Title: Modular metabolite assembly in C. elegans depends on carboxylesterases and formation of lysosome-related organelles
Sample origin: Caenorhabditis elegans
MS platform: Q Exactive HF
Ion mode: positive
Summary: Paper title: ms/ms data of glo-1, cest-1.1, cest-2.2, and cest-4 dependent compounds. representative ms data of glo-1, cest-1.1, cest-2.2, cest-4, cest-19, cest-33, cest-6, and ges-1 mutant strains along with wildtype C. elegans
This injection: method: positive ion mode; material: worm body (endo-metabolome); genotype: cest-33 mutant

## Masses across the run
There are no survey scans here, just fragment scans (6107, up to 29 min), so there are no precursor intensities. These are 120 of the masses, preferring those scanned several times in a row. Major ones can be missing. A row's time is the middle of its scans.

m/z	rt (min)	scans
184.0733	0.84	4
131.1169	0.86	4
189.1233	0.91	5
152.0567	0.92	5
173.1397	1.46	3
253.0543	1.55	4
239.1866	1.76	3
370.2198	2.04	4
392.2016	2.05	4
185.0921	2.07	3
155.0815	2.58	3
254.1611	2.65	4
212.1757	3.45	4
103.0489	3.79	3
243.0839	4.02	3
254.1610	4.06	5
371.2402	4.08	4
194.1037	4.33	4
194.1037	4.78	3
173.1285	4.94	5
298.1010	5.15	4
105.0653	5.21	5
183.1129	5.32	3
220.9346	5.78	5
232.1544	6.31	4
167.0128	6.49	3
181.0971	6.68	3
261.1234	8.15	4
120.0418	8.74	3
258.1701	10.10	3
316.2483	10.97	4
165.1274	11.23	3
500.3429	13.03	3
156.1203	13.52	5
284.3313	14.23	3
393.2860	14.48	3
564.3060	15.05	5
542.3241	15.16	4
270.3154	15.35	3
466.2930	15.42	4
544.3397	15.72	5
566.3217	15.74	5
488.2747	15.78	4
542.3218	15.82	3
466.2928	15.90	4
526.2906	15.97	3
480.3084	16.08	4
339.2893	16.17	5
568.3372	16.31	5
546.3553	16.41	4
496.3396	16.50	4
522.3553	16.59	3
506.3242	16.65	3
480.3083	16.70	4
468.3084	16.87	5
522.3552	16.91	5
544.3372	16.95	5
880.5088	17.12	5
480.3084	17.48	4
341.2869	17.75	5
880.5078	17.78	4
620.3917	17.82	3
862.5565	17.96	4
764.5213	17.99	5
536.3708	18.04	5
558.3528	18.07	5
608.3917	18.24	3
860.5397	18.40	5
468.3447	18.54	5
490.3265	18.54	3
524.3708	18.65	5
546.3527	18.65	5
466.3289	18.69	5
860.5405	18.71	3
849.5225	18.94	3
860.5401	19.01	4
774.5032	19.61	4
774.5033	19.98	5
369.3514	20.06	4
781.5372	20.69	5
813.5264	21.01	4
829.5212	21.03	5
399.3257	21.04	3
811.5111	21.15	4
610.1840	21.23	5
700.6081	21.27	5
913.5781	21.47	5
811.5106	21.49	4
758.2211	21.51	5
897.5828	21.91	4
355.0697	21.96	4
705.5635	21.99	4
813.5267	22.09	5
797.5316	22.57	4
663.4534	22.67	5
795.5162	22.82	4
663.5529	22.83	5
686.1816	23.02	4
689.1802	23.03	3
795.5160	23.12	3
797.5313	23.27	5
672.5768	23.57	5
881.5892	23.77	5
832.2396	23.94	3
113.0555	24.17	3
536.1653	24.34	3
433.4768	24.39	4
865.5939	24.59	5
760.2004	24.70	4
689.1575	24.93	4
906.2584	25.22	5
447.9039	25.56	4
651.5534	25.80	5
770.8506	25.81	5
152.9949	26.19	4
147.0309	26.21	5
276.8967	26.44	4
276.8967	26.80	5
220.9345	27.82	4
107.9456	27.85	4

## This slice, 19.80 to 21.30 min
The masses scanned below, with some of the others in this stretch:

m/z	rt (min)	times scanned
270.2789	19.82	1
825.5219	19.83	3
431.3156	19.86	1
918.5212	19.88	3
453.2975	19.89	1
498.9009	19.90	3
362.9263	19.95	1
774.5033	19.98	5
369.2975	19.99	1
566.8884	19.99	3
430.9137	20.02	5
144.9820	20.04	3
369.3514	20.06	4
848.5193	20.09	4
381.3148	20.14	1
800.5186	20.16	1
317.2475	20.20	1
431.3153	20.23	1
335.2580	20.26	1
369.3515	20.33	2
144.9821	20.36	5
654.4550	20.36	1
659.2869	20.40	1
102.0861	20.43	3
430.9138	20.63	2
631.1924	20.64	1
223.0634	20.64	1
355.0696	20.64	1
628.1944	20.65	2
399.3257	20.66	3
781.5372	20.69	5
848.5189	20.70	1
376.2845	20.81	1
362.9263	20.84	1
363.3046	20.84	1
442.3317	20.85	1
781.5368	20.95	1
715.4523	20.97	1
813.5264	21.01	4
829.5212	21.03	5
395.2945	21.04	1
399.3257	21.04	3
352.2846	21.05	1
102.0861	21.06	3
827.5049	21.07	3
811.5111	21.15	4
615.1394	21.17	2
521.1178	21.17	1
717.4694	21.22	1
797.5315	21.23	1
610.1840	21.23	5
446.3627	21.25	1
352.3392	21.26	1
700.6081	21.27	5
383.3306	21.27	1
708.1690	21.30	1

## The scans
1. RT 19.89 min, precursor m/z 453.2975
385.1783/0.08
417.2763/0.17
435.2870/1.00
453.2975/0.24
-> Composition C27H42NaO4+; not identified further. Another ion of the same compound would help confirm this.

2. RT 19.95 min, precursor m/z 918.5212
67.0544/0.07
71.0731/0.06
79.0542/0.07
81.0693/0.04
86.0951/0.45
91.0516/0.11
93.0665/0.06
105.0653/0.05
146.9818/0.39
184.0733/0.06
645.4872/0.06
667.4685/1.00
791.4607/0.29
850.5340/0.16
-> Low-mass fragments fit 105.0653 C3H9N2O2+, 79.0542 C6H7+.

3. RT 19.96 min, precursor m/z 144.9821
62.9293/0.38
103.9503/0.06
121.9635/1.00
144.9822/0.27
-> Likely inorganic or metal-containing ion. This scan alone may not settle the call. (p = 0.78)

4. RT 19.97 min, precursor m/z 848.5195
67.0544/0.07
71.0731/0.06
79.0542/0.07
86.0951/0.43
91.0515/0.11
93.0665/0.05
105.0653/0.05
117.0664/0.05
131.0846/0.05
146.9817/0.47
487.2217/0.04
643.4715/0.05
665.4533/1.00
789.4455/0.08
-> Ion C48H76NNaO8P+, likely [M+Na]+ of C48H76NO8P; structure open. (p = 0.96).
Peak formulas, by exact mass: 67.0544 C5H7+; 79.0542 C6H7+; 86.0951 C5H12N+; 131.0846 C10H11+; 146.9817 C2H5NaO4P+; 487.2217 C27H36O6P+; 665.4533 C45H61O4+

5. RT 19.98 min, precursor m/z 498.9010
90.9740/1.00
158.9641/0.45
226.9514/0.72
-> Likely salt cluster ion. (p = 0.96)

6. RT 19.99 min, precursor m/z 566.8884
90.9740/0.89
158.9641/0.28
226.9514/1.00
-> Likely salt cluster ion. (p = 0.80)

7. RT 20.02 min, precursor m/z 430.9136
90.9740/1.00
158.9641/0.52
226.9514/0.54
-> Likely salt cluster ion. (p = 0.84)

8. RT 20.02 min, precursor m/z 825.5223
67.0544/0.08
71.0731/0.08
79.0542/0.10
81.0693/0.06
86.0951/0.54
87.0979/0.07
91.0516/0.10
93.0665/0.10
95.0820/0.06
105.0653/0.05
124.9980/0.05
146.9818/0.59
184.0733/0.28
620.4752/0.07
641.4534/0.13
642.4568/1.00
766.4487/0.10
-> Likely the lipid PC 38:8 (C46H76NO8P, [M+Na]+). What was isolated is the M+1 isotope of that ion. (p = 0.88)

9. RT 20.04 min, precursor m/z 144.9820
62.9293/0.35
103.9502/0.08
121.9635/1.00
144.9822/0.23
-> Likely inorganic or metal-containing ion. (p = 0.80)

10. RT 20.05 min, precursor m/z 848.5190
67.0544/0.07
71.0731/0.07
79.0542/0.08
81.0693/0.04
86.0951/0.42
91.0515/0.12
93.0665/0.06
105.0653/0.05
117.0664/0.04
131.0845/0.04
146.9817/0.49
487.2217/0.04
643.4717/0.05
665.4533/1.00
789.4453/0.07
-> Ion C48H76NNaO8P+, likely [M+Na]+ of C48H76NO8P; structure open. (p = 0.96).
Peak formulas, by exact mass: 67.0544 C5H7+; 79.0542 C6H7+; 81.0693 C6H9+; 86.0951 C5H12N+; 131.0845 C10H11+; 146.9817 C2H5NaO4P+; 487.2217 C27H36O6P+; 665.4533 C45H61O4+

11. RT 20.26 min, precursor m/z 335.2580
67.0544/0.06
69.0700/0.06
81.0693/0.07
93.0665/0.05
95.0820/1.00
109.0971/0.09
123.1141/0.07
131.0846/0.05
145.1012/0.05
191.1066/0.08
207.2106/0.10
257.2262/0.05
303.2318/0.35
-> Ion C21H35O3+, likely [M+H]+ of C21H34O3; structure open. Some main peaks are unassigned, so the spectrum may be mixed.

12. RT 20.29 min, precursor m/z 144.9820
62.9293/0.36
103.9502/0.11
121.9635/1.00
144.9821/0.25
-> Likely inorganic or metal-containing ion. (p = 0.80)

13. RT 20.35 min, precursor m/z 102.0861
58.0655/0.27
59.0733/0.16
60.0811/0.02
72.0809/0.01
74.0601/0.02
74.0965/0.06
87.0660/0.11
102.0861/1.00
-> No confident match or formula.

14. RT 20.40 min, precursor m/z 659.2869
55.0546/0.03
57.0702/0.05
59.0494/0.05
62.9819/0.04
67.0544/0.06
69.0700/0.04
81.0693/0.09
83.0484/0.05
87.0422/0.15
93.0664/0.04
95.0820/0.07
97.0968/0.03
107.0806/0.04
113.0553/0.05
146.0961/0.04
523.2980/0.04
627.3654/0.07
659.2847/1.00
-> Low-mass fragments fit 146.0961 C10H12N+, 107.0806 C3H11N2O2+, 83.0484 C5H7O+, 81.0693 C6H9+, 69.0700 C5H9+.

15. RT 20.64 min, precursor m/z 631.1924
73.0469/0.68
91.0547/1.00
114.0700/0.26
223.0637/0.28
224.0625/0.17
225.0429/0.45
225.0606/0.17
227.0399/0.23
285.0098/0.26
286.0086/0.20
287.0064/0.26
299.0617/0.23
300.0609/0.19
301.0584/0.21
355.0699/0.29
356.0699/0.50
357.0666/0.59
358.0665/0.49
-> No confident match or formula.

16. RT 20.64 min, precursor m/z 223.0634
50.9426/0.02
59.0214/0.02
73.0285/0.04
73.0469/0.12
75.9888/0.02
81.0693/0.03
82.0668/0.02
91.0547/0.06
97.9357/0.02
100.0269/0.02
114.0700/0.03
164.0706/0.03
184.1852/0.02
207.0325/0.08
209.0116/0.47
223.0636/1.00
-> Likely metal adduct ion. (p = 0.55)

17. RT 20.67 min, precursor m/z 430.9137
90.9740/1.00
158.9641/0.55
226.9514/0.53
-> Likely salt cluster ion. (p = 0.84)

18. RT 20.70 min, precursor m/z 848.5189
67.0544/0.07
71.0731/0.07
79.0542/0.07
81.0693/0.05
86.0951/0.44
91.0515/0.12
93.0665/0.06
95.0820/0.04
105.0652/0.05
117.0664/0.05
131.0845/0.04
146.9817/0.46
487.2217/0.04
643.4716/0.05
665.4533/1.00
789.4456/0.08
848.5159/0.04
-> Ion C48H76NNaO8P+, likely [M+Na]+ of C48H76NO8P; structure open. (p = 0.96).
Peak formulas, by exact mass: 67.0544 C5H7+; 79.0542 C6H7+; 81.0693 C6H9+; 86.0951 C5H12N+; 131.0845 C10H11+; 146.9817 C2H5NaO4P+; 487.2217 C27H36O6P+; 665.4533 C45H61O4+; 848.5159 C48H76NNaO8P+ precursor

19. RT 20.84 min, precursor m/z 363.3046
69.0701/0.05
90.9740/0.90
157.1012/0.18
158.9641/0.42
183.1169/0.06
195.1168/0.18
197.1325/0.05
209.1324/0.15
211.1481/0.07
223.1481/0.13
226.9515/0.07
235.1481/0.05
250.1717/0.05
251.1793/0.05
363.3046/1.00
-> Ion formula probably C27H39+. This scan alone may not settle the call.

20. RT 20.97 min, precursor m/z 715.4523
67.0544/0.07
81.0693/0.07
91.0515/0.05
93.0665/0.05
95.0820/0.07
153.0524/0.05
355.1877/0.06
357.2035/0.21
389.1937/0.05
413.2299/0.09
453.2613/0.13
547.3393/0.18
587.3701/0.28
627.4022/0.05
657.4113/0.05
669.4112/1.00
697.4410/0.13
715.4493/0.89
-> Low-mass fragments fit 81.0693 C6H9+. Candidate ion formulas, none certain: C43H64NaO7+, score 0.20.

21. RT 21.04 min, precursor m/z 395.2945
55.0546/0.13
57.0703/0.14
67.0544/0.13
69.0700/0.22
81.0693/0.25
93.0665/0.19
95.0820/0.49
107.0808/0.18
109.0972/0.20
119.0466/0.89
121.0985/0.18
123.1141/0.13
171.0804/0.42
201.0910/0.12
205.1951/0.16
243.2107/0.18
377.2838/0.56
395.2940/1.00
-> Low-mass fragments fit 107.0808 C3H11N2O2+, 81.0693 C6H9+.

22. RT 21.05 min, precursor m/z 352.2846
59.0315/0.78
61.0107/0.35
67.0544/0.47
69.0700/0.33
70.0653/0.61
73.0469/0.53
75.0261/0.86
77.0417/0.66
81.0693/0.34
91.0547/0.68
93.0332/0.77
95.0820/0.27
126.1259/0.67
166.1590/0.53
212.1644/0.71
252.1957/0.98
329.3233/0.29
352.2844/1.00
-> Ion formula probably C21H38NO3+.

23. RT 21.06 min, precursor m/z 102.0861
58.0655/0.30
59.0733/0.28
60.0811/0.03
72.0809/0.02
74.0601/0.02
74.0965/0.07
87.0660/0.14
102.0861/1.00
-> Unassigned.

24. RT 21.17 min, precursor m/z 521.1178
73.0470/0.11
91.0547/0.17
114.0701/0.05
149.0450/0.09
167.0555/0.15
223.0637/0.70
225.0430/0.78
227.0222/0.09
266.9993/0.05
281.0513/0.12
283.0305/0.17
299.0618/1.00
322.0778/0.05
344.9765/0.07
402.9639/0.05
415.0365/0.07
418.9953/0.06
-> Low-mass fragments fit 167.0555 C6H7N4O2+, 149.0450 C6H5N4O+.

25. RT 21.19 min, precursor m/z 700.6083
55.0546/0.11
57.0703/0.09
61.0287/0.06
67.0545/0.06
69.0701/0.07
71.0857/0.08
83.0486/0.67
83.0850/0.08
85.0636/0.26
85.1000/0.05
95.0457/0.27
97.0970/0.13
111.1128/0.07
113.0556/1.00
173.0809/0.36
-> Low-mass fragments fit 173.0809 C9H9N4+, 83.0850 C6H11+, 83.0486 C5H7O+.

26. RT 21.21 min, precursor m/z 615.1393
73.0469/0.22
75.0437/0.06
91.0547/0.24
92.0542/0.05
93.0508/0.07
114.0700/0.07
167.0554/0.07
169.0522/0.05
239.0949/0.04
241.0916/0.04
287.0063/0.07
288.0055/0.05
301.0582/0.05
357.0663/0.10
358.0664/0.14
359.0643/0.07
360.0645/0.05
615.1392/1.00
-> Low-mass fragments fit 167.0554 C6H7N4O2+, 75.0437 C3H7O2+.

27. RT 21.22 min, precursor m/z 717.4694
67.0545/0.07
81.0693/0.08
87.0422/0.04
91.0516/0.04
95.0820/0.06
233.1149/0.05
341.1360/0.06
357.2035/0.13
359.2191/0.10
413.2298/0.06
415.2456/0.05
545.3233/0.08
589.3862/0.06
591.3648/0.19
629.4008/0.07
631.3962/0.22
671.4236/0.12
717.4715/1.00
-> Mass differences fit C2H6O to 671.4236. Low-mass fragments fit 81.0693 C6H9+.

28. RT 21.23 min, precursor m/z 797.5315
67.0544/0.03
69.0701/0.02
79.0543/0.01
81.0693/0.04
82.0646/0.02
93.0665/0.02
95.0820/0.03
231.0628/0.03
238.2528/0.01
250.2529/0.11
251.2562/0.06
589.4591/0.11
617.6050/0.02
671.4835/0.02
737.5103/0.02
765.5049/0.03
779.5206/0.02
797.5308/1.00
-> Low-mass fragments fit 82.0646 C5H8N+, 81.0693 C6H9+, 79.0543 C6H7+.

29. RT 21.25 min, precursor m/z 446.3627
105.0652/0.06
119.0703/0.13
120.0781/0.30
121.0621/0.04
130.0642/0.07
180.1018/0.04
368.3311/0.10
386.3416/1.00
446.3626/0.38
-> Composition C28H48NO3+; not identified further.

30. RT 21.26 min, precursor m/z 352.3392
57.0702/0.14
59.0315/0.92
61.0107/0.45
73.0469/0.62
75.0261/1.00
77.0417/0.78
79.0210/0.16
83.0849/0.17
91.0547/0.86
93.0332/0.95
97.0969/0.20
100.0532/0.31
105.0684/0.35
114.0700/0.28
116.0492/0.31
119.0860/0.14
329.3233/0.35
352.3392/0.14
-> Low-mass fragments fit 116.0492 C8H6N+, 93.0332 C6H5O+, 83.0849 C6H11+.

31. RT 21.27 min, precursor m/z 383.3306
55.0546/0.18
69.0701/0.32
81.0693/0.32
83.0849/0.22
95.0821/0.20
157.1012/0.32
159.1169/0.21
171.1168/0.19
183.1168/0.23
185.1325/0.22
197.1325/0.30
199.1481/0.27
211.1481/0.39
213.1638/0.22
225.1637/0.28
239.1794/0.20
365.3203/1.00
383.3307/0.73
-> Composition C27H43O+; not identified further. (p = 1.00).
Peak formulas, by exact mass: 55.0546 C4H7+; 69.0701 C5H9+; 81.0693 C6H9+; 83.0849 C6H11+; 157.1012 C12H13+; 159.1169 C12H15+; 171.1168 C13H15+; 183.1168 C14H15+; 185.1325 C14H17+; 197.1325 C15H17+; 199.1481 C15H19+; 211.1481 C16H19+; 383.3307 C27H43O+ precursor
Candidates, with the chance of each: 0.08 CC(C)CCCC(C)C1CC=C2C3=C(CCC21C)C1(C)CCC(O)CC1=CC3 as [M+H]+; 0.06 CC(C)CCCC(C)C1CCC2C3C(O)C=C4CC(O)CCC4(C)C3CC(O)C12C as [M+H-2H2O]+; 0.86 not listed

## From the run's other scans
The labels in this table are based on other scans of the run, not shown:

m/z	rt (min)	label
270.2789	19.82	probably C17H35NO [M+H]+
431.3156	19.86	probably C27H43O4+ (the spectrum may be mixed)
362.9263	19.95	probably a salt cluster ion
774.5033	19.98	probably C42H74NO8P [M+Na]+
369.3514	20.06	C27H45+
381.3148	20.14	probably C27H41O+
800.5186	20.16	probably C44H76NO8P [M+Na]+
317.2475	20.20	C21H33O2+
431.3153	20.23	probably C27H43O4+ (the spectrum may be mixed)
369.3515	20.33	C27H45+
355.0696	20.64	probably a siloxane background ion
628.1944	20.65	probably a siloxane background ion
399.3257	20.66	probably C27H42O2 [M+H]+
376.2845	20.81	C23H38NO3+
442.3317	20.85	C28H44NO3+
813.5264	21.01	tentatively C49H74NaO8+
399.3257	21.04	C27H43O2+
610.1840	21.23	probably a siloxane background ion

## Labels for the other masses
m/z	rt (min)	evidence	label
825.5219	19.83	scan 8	perhaps an isotope peak of C46H76NNaO8P+
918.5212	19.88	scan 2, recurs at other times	no label (perhaps background, or a peak's tail)
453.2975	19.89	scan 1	probably C27H42NaO4+
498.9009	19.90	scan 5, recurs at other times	probably a salt cluster ion (perhaps background, or a peak's tail)
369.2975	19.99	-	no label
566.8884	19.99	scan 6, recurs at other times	probably a salt cluster ion (perhaps background, or a peak's tail)
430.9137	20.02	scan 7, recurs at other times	probably a salt cluster ion (perhaps background, or a peak's tail)
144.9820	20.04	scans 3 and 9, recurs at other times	probably an inorganic or metal-containing ion (perhaps background, or a peak's tail)
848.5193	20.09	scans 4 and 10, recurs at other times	probably C48H76NO8P [M+Na]+ (perhaps background, or a peak's tail)
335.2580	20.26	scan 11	probably C21H34O3 [M+H]+ (the spectrum may be mixed)
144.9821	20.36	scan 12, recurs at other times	probably an inorganic or metal-containing ion (perhaps background, or a peak's tail)
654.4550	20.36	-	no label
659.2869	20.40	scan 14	no label
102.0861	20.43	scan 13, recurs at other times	no label (perhaps background, or a peak's tail)
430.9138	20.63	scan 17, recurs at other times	probably a salt cluster ion (perhaps background, or a peak's tail)
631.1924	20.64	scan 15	no label
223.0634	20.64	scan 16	probably a metal adduct ion
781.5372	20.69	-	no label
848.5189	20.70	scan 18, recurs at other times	probably C48H76NO8P [M+Na]+ (perhaps background, or a peak's tail)
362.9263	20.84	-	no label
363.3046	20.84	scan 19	tentatively C27H39+
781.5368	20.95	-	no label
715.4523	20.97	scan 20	no label
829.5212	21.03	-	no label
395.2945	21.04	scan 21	no label
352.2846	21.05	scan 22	tentatively C21H38NO3+
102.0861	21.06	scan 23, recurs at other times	no label (perhaps background, or a peak's tail)
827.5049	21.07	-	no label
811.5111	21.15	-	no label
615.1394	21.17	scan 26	no label
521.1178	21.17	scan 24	no label
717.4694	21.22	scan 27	no label
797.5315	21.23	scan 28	no label
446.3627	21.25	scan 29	probably C28H48NO3+
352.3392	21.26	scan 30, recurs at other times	no label (perhaps background, or a peak's tail)
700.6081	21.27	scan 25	no label
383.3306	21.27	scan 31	C27H43O+
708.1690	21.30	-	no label